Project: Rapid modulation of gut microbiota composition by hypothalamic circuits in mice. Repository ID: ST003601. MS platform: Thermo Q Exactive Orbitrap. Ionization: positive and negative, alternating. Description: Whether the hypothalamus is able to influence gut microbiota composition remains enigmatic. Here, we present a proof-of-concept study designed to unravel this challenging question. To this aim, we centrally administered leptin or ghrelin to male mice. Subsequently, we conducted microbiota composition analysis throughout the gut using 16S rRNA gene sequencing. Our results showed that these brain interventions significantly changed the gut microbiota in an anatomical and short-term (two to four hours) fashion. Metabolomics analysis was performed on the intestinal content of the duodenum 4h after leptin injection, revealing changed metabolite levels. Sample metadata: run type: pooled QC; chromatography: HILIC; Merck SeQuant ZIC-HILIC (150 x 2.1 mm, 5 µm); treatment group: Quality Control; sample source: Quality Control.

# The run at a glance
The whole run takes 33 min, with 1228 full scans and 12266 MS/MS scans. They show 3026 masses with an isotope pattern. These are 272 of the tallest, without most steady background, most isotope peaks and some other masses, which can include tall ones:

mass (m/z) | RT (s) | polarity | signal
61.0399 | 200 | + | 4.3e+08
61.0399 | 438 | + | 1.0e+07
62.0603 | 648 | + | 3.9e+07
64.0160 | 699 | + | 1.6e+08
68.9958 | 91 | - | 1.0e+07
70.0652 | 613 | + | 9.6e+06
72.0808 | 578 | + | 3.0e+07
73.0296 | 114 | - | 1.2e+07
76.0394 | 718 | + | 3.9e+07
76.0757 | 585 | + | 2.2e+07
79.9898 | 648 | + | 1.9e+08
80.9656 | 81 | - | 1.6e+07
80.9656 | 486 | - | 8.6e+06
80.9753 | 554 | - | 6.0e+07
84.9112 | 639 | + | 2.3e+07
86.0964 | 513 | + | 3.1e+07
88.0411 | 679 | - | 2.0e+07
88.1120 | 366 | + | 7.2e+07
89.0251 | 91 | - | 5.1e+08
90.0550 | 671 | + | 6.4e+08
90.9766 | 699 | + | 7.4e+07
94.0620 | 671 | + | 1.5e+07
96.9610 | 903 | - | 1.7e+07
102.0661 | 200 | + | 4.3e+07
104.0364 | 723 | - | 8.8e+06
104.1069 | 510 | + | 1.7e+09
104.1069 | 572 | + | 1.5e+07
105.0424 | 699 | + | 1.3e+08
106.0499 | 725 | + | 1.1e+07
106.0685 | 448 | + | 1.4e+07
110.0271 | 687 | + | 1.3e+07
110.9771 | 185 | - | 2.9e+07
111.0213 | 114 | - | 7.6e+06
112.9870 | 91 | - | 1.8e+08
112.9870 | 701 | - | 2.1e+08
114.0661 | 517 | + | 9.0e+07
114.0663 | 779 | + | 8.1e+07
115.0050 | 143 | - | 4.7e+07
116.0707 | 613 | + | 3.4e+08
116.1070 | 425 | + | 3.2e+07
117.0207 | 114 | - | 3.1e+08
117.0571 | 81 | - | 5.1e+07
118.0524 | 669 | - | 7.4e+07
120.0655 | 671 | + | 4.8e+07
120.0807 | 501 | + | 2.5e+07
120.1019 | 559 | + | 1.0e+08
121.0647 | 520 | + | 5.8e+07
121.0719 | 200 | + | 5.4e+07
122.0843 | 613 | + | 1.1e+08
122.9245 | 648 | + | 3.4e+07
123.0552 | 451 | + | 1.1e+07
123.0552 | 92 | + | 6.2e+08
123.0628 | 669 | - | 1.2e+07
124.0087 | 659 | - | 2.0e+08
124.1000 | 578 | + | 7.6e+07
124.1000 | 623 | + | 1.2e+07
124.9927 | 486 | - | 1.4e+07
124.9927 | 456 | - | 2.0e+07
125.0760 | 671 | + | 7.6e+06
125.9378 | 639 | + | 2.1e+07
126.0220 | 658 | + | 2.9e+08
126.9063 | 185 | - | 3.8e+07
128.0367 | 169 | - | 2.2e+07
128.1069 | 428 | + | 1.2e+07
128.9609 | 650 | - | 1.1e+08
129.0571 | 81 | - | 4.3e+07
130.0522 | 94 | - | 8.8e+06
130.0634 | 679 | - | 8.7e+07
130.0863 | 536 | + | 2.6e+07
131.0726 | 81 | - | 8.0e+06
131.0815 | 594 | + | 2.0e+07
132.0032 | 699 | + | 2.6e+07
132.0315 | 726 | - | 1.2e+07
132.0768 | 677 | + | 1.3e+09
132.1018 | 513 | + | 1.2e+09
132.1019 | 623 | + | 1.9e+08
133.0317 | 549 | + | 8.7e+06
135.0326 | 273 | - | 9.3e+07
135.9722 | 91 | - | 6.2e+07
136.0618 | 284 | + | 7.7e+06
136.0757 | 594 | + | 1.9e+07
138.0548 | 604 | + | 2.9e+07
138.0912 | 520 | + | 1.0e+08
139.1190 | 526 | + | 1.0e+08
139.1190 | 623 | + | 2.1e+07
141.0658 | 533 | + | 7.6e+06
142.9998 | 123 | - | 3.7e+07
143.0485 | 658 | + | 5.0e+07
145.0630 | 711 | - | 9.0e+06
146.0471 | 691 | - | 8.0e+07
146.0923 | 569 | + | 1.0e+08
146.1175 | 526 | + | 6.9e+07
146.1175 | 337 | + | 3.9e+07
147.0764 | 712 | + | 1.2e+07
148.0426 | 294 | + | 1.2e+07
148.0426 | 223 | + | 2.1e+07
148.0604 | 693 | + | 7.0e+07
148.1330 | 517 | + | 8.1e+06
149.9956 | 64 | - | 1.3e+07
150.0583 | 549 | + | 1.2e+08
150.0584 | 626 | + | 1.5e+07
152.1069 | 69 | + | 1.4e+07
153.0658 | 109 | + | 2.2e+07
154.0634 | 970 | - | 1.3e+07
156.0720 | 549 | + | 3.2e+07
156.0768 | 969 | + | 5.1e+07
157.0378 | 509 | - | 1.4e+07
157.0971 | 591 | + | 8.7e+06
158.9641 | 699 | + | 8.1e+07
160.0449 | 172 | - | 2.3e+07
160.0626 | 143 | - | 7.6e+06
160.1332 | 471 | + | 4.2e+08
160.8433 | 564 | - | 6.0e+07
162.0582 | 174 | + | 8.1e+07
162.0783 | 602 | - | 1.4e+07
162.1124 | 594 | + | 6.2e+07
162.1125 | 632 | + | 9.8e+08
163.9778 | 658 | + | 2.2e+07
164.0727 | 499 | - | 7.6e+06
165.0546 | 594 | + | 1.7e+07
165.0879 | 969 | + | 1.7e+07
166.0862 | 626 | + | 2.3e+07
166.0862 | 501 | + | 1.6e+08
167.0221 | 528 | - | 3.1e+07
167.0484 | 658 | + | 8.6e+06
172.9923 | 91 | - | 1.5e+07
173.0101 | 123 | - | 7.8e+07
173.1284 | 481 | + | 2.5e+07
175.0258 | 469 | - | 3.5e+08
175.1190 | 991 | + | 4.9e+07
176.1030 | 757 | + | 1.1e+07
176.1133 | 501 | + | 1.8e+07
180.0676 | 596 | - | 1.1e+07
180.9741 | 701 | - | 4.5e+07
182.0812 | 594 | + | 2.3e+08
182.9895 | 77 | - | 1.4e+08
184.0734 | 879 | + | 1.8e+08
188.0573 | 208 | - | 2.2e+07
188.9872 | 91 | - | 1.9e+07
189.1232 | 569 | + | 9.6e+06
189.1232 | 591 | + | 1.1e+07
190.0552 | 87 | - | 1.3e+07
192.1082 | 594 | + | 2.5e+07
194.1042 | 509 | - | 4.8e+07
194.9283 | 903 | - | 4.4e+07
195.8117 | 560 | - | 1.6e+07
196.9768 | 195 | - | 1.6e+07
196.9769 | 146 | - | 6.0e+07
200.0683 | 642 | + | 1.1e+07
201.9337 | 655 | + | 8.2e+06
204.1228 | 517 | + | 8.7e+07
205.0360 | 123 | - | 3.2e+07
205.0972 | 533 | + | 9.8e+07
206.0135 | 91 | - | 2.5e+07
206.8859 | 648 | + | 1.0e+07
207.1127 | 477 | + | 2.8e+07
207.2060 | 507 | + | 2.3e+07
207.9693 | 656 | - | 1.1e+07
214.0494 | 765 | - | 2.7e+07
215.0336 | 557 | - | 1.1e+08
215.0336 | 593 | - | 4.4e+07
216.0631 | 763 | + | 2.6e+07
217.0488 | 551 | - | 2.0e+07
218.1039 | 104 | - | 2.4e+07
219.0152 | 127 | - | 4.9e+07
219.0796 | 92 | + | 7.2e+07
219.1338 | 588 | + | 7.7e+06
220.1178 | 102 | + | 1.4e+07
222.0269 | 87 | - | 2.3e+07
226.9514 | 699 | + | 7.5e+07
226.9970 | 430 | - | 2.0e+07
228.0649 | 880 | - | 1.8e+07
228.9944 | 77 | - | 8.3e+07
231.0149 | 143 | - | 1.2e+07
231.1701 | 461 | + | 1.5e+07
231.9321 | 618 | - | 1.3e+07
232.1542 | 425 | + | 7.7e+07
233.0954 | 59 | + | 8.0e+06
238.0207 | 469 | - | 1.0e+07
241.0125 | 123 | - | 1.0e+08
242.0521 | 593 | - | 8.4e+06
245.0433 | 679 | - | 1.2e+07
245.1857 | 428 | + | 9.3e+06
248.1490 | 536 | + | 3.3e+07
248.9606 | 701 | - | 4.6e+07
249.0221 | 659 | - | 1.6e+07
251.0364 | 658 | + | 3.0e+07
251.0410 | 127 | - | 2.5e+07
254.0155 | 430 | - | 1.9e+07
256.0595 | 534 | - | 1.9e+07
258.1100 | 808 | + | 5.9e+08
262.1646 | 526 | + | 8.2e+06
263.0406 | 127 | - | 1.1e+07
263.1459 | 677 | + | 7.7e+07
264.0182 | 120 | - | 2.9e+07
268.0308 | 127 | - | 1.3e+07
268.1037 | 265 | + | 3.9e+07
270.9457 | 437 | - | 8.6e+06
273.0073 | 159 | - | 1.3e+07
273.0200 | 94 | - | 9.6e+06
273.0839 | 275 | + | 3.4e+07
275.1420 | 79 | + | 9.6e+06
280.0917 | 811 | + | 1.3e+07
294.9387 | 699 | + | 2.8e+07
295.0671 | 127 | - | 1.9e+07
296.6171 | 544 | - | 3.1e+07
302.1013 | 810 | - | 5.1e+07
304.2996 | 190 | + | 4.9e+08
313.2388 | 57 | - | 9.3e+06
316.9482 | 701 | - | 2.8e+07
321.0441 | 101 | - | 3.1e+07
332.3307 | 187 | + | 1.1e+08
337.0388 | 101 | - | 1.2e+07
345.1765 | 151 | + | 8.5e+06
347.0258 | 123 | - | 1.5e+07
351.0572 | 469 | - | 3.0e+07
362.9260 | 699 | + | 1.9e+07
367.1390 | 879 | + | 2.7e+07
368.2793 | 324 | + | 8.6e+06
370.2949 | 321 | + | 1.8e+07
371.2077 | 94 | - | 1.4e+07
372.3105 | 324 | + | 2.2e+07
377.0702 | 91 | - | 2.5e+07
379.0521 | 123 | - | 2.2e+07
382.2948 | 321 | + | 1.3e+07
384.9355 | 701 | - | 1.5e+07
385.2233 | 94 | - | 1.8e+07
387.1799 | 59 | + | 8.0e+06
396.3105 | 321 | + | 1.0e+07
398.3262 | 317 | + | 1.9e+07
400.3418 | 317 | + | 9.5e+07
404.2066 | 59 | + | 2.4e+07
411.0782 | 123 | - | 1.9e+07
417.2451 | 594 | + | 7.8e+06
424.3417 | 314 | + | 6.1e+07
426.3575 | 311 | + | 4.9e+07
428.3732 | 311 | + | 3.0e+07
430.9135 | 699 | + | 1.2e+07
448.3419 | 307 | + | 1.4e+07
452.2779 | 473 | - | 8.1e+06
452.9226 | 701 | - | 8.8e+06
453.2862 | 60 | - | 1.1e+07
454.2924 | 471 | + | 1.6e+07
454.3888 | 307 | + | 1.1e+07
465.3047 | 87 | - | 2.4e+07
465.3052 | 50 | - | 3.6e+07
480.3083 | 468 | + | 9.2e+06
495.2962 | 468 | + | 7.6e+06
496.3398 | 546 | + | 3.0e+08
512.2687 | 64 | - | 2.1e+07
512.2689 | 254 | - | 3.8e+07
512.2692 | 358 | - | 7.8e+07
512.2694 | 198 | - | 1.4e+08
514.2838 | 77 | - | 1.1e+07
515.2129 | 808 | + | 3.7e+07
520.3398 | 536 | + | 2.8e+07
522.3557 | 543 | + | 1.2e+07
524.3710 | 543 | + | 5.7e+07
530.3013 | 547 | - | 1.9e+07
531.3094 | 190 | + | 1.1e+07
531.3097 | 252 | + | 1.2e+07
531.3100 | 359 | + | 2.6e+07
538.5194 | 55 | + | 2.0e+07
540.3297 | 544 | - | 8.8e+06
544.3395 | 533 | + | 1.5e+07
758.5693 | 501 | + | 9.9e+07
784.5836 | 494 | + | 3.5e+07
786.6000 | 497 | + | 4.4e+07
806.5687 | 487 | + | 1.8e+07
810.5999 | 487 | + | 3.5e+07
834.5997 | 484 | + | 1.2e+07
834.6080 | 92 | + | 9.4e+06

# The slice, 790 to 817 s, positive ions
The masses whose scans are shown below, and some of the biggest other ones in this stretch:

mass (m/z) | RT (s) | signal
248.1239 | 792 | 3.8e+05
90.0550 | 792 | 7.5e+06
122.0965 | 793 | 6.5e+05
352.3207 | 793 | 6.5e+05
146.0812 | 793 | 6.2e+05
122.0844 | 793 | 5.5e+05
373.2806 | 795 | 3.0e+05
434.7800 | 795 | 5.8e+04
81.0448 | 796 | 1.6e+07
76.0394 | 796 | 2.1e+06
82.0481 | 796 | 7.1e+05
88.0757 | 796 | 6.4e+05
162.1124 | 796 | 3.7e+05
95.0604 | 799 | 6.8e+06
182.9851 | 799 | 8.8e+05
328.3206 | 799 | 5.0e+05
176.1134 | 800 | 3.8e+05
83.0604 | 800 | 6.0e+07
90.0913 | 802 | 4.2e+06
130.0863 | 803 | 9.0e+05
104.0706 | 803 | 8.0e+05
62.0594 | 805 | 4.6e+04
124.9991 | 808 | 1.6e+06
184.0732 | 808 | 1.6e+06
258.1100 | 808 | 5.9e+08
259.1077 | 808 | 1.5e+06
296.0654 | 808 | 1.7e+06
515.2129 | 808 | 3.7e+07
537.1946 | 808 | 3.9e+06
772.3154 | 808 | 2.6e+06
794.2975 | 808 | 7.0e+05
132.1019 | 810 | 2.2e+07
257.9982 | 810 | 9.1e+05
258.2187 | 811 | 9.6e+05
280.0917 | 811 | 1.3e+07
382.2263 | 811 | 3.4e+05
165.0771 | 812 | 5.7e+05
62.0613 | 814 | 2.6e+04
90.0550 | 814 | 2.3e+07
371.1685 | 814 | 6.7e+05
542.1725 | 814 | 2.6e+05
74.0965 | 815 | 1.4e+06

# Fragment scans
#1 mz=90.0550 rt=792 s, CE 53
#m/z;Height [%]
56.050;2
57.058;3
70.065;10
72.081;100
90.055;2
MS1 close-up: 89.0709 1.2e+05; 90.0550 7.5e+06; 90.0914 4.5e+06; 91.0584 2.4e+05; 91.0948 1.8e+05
Best ion formula, uncertain: C3H8NO2+. Much of the strong signal is not assigned to this ion.

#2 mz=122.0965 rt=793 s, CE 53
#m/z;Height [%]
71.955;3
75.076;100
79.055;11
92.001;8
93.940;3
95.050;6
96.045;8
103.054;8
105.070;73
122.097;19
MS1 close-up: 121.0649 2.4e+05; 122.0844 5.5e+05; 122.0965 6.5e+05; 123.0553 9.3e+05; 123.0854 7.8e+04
The ion is C8H12N+. This scan alone may not settle the call. The spectrum may be mixed.

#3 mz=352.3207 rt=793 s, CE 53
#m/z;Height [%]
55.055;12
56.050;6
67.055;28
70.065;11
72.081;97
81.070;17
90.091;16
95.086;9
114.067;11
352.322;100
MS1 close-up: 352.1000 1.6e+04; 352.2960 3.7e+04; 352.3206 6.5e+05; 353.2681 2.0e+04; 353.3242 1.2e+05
[M+H]+ of C22H41NO2; a weak lead is 2-(dimethylamino)ethyl (9Z,12Z)-octadeca-9,12-dienoate, CCCCCC=CCC=CCCCCCCCC(=O)OCCN(C)C or something close to it. Class: Fatty Acyls.
Peak assignments:
55.055 C4H7+
56.050 C3H6N+
67.055 C5H7+
70.065 C4H8N+
72.081 C4H10N+
81.070 C6H9+
90.091 C4H12NO+
95.086 C7H11+
352.322 C22H42NO2+ (precursor)

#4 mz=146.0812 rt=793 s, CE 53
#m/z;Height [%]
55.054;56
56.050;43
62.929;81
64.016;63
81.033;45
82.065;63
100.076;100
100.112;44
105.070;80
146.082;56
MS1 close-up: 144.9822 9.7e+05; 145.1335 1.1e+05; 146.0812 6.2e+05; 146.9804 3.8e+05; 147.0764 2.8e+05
The ion is C6H12NO3+.
Peak assignments:
55.054 C4H7+ (loss of C2H5NO3)
56.050 C3H6N+ (loss of C3H6O3)
81.033 C5H5O+
82.065 C5H8N+ (loss of CH2O2 + H2O)
100.076 C5H10NO+ (loss of CH2O2)
146.082 C6H12NO3+ (precursor)

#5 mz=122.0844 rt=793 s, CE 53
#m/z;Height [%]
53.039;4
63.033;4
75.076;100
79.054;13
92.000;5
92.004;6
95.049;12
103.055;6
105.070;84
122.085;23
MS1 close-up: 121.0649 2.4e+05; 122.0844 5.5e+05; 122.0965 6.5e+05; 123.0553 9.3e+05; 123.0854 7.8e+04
Small ions: 79.054 C6H7+. No confident formula. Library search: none. The spectrum may be mixed.

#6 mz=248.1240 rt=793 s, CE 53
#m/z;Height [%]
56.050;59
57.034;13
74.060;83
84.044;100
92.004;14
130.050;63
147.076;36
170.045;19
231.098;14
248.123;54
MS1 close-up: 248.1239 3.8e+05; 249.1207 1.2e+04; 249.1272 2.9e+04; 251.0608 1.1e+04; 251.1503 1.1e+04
[M+H]+ of C9H17N3O5; a weak lead is H-thr-gln-oh, CC(O)C(N)C(=O)NC(CCC(N)=O)C(=O)O or something close to it. Class: Carboxylic acids and derivatives.
Peak assignments:
56.050 C3H6N+ (loss of C6H12N2O5)
57.034 C3H5O+ (loss of C6H13N3O4)
74.060 C3H8NO+ (loss of C6H10N2O4)
84.044 C4H6NO+ (loss of C5H12N2O4)
130.050 C5H8NO3+ (loss of C4H10N2O2)
147.076 C5H11N2O3+ (loss of C4H7NO2)
170.045 C7H8NO4+
231.098 C9H15N2O5+ (loss of NH3)
248.123 C9H18N3O5+ (precursor)

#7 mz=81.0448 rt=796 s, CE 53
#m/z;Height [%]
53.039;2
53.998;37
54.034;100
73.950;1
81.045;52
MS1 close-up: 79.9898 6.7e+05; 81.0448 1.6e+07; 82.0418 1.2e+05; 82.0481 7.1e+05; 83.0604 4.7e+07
Ion C4H5N2+, likely [M+H]+ of C4H4N2; structure open.
Chance of each structure:
34% Pyrimidine, c1cncnc1 as [M+H]+
7% 1H-imidazol-5-ylmethanol, OCc1cnc[nH]1 as [M+H-H2O]+
3% Pyrazine, c1cnccn1 as [M+H]+
56% none of these
Peak assignments:
54.034 C3H4N+ (loss of HCN)
81.045 C4H5N2+ (precursor)

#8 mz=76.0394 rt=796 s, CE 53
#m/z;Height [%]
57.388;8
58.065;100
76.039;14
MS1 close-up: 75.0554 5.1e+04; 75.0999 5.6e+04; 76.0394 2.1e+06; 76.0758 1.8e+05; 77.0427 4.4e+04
The ion is C2H6NO2+. This scan alone may not settle the call. Much of the strong signal is not assigned to this ion.

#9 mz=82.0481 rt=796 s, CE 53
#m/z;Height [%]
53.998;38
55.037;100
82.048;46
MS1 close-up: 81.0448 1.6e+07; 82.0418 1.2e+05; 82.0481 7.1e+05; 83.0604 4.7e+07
The ion is C4H5N2+. The selected precursor is its M+1 isotope peak.

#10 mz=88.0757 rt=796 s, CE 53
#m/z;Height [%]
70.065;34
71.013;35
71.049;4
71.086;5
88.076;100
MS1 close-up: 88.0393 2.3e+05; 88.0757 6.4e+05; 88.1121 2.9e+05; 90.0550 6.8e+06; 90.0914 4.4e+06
Ion C4H10NO+, likely [M+H]+ of C4H9NO; structure open.

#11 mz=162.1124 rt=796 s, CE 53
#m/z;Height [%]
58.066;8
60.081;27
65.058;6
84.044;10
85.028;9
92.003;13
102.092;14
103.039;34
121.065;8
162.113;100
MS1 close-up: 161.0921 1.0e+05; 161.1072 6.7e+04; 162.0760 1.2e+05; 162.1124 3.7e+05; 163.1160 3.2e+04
The ion is C7H16NO3+.
Peak assignments:
58.066 C3H8N+ (loss of C4H8O3)
60.081 C3H10N+ (loss of C4H6O3)
84.044 C4H6NO+
85.028 C4H5O2+
102.092 C5H12NO+ (loss of C2H4O2)
103.039 C4H7O3+ (loss of C3H9N)
162.113 C7H16NO3+ (precursor)

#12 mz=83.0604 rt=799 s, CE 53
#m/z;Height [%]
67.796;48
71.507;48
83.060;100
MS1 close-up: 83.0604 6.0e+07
The ion is C4H7N2+. This scan alone may not settle the call.

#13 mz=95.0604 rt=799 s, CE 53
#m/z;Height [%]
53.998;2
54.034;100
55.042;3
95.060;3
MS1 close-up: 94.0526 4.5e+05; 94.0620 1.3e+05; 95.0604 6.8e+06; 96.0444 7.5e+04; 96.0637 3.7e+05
The ion is C5H7N2+.
Peak assignments:
54.034 C3H4N+ (loss of C2H3N)
95.060 C5H7N2+ (precursor)

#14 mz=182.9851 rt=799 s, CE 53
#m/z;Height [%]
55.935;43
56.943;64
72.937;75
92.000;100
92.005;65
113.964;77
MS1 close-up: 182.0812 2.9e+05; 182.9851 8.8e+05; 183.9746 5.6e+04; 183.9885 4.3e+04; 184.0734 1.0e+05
Reads as inorganic or metal-containing ion.

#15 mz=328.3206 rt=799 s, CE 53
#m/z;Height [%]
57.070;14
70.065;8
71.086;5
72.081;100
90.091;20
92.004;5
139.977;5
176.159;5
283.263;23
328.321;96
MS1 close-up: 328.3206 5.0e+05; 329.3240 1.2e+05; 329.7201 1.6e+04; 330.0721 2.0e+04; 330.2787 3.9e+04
Ion C20H42NO2+, likely [M+H]+ of C20H41NO2; structure open. Class: Fatty Acyls.
Chance of each structure for C20H41NO2 [M+H]+:
16% 2-(dimethylamino)ethyl hexadecanoate, CCCCCCCCCCCCCCCC(=O)OCCN(C)C
9% 1-(dimethylamino)ethyl hexadecanoate, CCCCCCCCCCCCCCCC(=O)OC(C)N(C)C
75% none of these
Peak assignments:
57.070 C4H9+
70.065 C4H8N+
71.086 C5H11+
72.081 C4H10N+
90.091 C4H12NO+
283.263 C18H35O2+ (loss of C2H7N)
328.321 C20H42NO2+ (precursor)

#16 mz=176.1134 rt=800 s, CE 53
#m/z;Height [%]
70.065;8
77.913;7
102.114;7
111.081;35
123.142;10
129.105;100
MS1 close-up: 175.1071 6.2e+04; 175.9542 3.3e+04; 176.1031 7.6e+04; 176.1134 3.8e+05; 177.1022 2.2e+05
No confident formula. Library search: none.

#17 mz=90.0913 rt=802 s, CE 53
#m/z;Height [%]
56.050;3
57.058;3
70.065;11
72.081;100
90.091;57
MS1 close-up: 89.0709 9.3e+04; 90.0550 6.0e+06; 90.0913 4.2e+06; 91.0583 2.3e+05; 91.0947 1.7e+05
[M+H]+ of C4H11NO, probably Dimethylethanolamine, CN(C)CCO. Class: Organonitrogen compounds. The spectrum may be mixed.
Chance of each structure for C4H11NO [M+H]+:
77% Dimethylethanolamine, CN(C)CCO
23% none of these
Peak assignments:
72.081 C4H10N+ (loss of H2O)
90.091 C4H12NO+ (precursor)

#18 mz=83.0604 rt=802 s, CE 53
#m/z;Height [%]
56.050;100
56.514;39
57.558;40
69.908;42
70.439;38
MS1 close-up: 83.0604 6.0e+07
The ion is C4H7N2+. This scan alone may not settle the call. Much of the strong signal is not assigned to this ion.

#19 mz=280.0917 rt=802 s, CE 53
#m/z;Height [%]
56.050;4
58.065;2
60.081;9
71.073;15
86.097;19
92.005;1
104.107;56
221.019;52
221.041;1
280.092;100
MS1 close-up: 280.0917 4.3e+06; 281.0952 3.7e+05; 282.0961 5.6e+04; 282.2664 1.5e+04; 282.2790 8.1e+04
Neutral formula C8H20NO6P ([M+Na]+); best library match Glycero-3-phosphocholine, SMILES C[N+](C)(C)CCOP(=O)([O-])OCC(O)CO. (Lipids and lipid-like molecules / Glycerophospholipids).
Peak assignments:
58.065 C3H8N+ dimethyliminium
60.081 C3H10N+ protonated trimethylamine
86.097 C5H12N+ (loss of C3H8NaO6P)
104.107 C5H14NO+ choline
221.019 C5H11NaO6P+ (loss of C3H9N)
280.092 C8H20NNaO6P+ (precursor)

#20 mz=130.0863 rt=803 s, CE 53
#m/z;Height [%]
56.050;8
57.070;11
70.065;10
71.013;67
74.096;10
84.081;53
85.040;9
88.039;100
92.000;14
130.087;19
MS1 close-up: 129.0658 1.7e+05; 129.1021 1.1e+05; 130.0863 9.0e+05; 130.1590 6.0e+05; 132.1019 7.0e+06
Ion C6H12NO2+, likely [M+H]+ of C6H11NO2; structure open.
Chance of each structure for C6H11NO2 [M+H]+:
9% CC(C)NC(=O)C=CO (in silico)
3% 3-propoxyprop-2-enamide, CCCOC=CC(N)=O
3% 3-hydroxy-N-propylprop-2-enamide, CCCNC(=O)C=CO
85% none of these
Peak assignments:
56.050 C3H6N+ (loss of C3H6O2)
57.070 C4H9+ (loss of C2H3NO2)
70.065 C4H8N+ (loss of C2H4O2)
71.013 C3H3O2+ (loss of C3H9N)
74.096 C4H12N+ (loss of C2O2)
84.081 C5H10N+ (loss of CH2O2)
88.039 C3H6NO2+ (loss of C3H6)
130.087 C6H12NO2+ (precursor)

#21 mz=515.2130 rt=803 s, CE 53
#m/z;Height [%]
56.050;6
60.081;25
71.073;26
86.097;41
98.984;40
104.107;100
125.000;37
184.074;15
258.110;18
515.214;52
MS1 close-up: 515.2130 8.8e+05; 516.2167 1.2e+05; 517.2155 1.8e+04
Comes out with scan 19, and together they fit one molecule, C8H20NO6P, as [M+Na]+ there and [2M+H]+ here. That would make the ion C16H41N2O12P2+.
Peak assignments:
56.050 C3H6N+
60.081 C3H10N+
86.097 C5H12N+
98.984 H4O4P+
104.107 C5H14NO+
125.000 C2H6O4P+
184.074 C5H15NO4P+
258.110 C8H21NO6P+
515.214 C16H41N2O12P2+ (precursor)

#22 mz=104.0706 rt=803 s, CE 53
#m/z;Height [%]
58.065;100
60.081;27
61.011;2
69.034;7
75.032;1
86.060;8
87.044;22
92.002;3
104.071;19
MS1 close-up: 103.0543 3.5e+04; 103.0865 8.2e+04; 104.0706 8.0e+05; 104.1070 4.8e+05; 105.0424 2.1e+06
Ion C4H10NO2+, likely [M+H]+ of C4H9NO2; structure open.
Peak assignments:
58.065 C3H8N+ (loss of CH2O2)
60.081 C3H10N+ (loss of CO2)
69.034 C4H5O+ (loss of H2O + NH3)
86.060 C4H8NO+ (loss of H2O)
87.044 C4H7O2+ (loss of NH3)
104.071 C4H10NO2+ (precursor)

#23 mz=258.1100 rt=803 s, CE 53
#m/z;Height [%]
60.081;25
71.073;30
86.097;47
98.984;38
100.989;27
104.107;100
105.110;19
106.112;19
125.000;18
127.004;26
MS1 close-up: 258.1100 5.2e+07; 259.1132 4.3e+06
Comes out with scan 19, and the two masses fit one molecule, C8H20NO6P, as [M+Na]+ there and [M+H]+ here. Going by this scan only: Formula C8H21NO6P, ion [M]+. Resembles Glycero-3-phosphocholine (C[N+](C)(C)CCOP(=O)(O)OCC(O)CO) but not peak for peak; possibly an isomer. Compound class: Lipids and lipid-like molecules > Glycerophospholipids.
Peak assignments:
60.081 C3H10N+ (loss of C5H11O6P)
86.097 C5H12N+ (loss of C3H9O6P)
98.984 H4O4P+ (loss of C8H17NO2)
104.107 C5H14NO+ (loss of C3H7O5P)
125.000 C2H6O4P+ (loss of C6H15NO2)

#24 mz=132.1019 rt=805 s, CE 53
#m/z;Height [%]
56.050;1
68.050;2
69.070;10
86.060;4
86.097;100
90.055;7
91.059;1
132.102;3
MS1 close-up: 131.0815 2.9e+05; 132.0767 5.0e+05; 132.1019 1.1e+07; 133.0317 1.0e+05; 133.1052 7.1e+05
[M+H]+ of C6H13NO2; a weak lead is Leucine, CC(C)CC(N)C(=O)O or something close to it. Class: Carboxylic acids and derivatives.
Peak assignments:
69.070 C5H9+ (loss of CH5NO2)
86.060 C4H8NO+ (loss of C2H6O)
86.097 C5H12N+ (loss of CH2O2)
90.055 C3H8NO2+ (loss of C3H6)
132.102 C6H14NO2+ (precursor)

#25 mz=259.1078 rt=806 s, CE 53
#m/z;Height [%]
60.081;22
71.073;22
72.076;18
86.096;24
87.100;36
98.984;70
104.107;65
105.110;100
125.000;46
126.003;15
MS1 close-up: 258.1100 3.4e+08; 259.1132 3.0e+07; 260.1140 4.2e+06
Small ions: 104.107 C5H14NO+, 60.081 C3H10N+. Possible markers: 104.107 (choline). No confident formula. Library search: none. The spectrum may be mixed.

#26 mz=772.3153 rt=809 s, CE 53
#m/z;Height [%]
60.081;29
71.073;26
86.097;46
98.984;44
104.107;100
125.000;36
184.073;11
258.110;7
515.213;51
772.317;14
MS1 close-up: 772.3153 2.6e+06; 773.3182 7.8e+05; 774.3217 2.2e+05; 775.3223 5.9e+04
Small ions: 104.107 C5H14NO+, 86.097 C5H12N+, 60.081 C3H10N+. Possible markers: 104.107 (choline). No confident formula. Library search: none.

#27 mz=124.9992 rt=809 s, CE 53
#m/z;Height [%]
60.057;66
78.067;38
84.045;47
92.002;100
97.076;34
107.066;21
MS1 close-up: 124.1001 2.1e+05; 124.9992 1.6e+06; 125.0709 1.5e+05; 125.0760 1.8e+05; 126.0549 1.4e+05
No confident formula. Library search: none.

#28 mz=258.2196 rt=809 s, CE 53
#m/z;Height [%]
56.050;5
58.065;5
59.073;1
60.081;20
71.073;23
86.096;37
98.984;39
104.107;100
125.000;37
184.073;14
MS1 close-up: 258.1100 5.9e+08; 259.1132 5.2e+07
Small ions: 104.107 C5H14NO+, 86.096 C5H12N+, 60.081 C3H10N+, 58.065 C3H8N+, 56.050 C3H6N+. Possible markers: 104.107 (choline). No confident formula. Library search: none. The spectrum may be mixed.

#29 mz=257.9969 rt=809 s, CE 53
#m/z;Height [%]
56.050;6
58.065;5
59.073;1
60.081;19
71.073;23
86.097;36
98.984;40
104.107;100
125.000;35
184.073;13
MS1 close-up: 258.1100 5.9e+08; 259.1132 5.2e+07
Small ions: 56.050 C3H6N+. No confident formula. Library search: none. The spectrum may be mixed.

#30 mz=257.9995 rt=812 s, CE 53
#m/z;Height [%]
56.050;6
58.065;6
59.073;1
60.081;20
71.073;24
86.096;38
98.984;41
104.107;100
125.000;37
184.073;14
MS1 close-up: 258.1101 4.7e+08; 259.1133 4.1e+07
Small ions: 56.050 C3H6N+. No confident formula. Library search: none. The spectrum may be mixed.

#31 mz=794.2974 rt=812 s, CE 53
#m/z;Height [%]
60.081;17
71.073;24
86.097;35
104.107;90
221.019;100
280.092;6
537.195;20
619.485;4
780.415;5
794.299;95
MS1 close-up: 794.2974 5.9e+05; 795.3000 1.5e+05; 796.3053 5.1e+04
Small ions: 104.107 C5H14NO+, 86.097 C5H12N+, 60.081 C3H10N+. Possible markers: 104.107 (choline), 86.097 (leucine or isoleucine immonium). No confident formula. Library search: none.

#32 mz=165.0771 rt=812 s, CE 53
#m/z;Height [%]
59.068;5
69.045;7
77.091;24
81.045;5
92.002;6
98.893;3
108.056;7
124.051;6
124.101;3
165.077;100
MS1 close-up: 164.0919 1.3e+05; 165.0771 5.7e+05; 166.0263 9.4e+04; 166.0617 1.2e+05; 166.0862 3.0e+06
Ion C7H9N4O+, likely [M+H]+ of C7H8N4O; structure open.

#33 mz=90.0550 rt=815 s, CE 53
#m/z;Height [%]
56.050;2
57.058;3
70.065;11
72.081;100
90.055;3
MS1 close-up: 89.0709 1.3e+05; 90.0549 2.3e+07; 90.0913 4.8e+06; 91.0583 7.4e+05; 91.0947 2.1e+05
The ion is C3H8NO2+. Much of the strong signal is not assigned to this ion.

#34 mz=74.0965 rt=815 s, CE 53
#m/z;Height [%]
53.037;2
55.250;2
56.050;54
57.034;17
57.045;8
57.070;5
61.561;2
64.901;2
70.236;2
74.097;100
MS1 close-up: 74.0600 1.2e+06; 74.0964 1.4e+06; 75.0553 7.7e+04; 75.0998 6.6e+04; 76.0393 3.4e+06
Best ion formula, uncertain: C4H12N+.

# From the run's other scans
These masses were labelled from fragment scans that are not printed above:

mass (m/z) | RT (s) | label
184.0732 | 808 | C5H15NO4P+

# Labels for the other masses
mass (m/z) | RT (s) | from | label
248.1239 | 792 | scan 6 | tentatively H-thr-gln-oh or an isomer, C9H17N3O5 [M+H]+
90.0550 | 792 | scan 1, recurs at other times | tentatively C3H8NO2+ (the spectrum may be mixed) (perhaps background, or a peak's tail)
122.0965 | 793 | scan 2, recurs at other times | probably C8H12N+ (the spectrum may be mixed) (perhaps background, or a peak's tail)
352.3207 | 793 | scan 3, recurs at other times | tentatively 2-(dimethylamino)ethyl (9Z,12Z)-octadeca-9,12-dienoate or an isomer, C22H41NO2 [M+H]+ (perhaps background, or a peak's tail)
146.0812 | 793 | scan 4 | C6H12NO3+
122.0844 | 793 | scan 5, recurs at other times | unknown (perhaps background, or a peak's tail)
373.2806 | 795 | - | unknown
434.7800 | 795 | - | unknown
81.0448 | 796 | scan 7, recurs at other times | probably C4H4N2 [M+H]+ (perhaps background, or a peak's tail)
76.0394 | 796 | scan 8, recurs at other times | probably C2H6NO2+ (the spectrum may be mixed) (perhaps background, or a peak's tail)
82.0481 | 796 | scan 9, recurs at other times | perhaps an isotope peak of C4H5N2+ (perhaps background, or a peak's tail)
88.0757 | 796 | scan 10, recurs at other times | probably C4H9NO [M+H]+ (perhaps background, or a peak's tail)
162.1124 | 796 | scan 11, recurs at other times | C7H16NO3+ (perhaps background, or a peak's tail)
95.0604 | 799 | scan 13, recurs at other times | C5H7N2+ (perhaps background, or a peak's tail)
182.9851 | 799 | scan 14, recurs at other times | probably an inorganic or metal-containing ion (perhaps background, or a peak's tail)
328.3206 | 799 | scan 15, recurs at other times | probably C20H41NO2 [M+H]+ (perhaps background, or a peak's tail)
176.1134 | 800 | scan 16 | unknown
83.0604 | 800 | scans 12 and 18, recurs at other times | probably C4H7N2+ (perhaps background, or a peak's tail)
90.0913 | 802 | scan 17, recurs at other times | likely Dimethylethanolamine, C4H11NO [M+H]+ (the spectrum may be mixed) (perhaps background, or a peak's tail)
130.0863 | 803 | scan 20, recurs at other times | probably C6H11NO2 [M+H]+ (perhaps background, or a peak's tail)
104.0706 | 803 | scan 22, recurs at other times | probably C4H9NO2 [M+H]+ (perhaps background, or a peak's tail)
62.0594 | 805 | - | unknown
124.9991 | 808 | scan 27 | unknown
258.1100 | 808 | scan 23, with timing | tentatively Glycero-3-phosphocholine or an isomer, C8H21NO6P [M]+, though it may just be [M+H]+ of the molecule that gives 280.0917 (putatively Glycero-3-phosphocholine)
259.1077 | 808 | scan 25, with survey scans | probably an isotope peak of 258.1100
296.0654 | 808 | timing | probably [M+K]+ of the molecule that gives 280.0917 (putatively Glycero-3-phosphocholine)
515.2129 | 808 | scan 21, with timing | probably [2M+H]+ of the molecule that gives 280.0917 (putatively Glycero-3-phosphocholine)
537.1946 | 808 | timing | probably [2M+Na]+ of the molecule that gives 280.0917 (putatively Glycero-3-phosphocholine)
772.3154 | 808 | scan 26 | unknown
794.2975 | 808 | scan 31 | unknown
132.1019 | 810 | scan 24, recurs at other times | tentatively Leucine or an isomer, C6H13NO2 [M+H]+ (perhaps background, or a peak's tail)
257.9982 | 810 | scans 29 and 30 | unknown
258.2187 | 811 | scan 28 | unknown
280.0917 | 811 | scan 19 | putatively Glycero-3-phosphocholine, C8H20NO6P [M+Na]+
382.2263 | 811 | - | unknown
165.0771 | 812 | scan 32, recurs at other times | probably C7H8N4O [M+H]+ (perhaps background, or a peak's tail)
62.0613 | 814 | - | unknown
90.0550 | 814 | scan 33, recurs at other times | probably C3H8NO2+ (the spectrum may be mixed) (perhaps background, or a peak's tail)
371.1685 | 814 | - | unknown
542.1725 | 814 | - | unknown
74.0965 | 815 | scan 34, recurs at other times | tentatively C4H12N+ (perhaps background, or a peak's tail)

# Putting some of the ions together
- At 811 s, 4 masses probably come from one molecule, putatively Glycero-3-phosphocholine (C8H20NO6P): 280.0917 [M+Na]+, 296.0654 [M+K]+, 515.2129 [2M+H]+ and 537.1946 [2M+Na]+.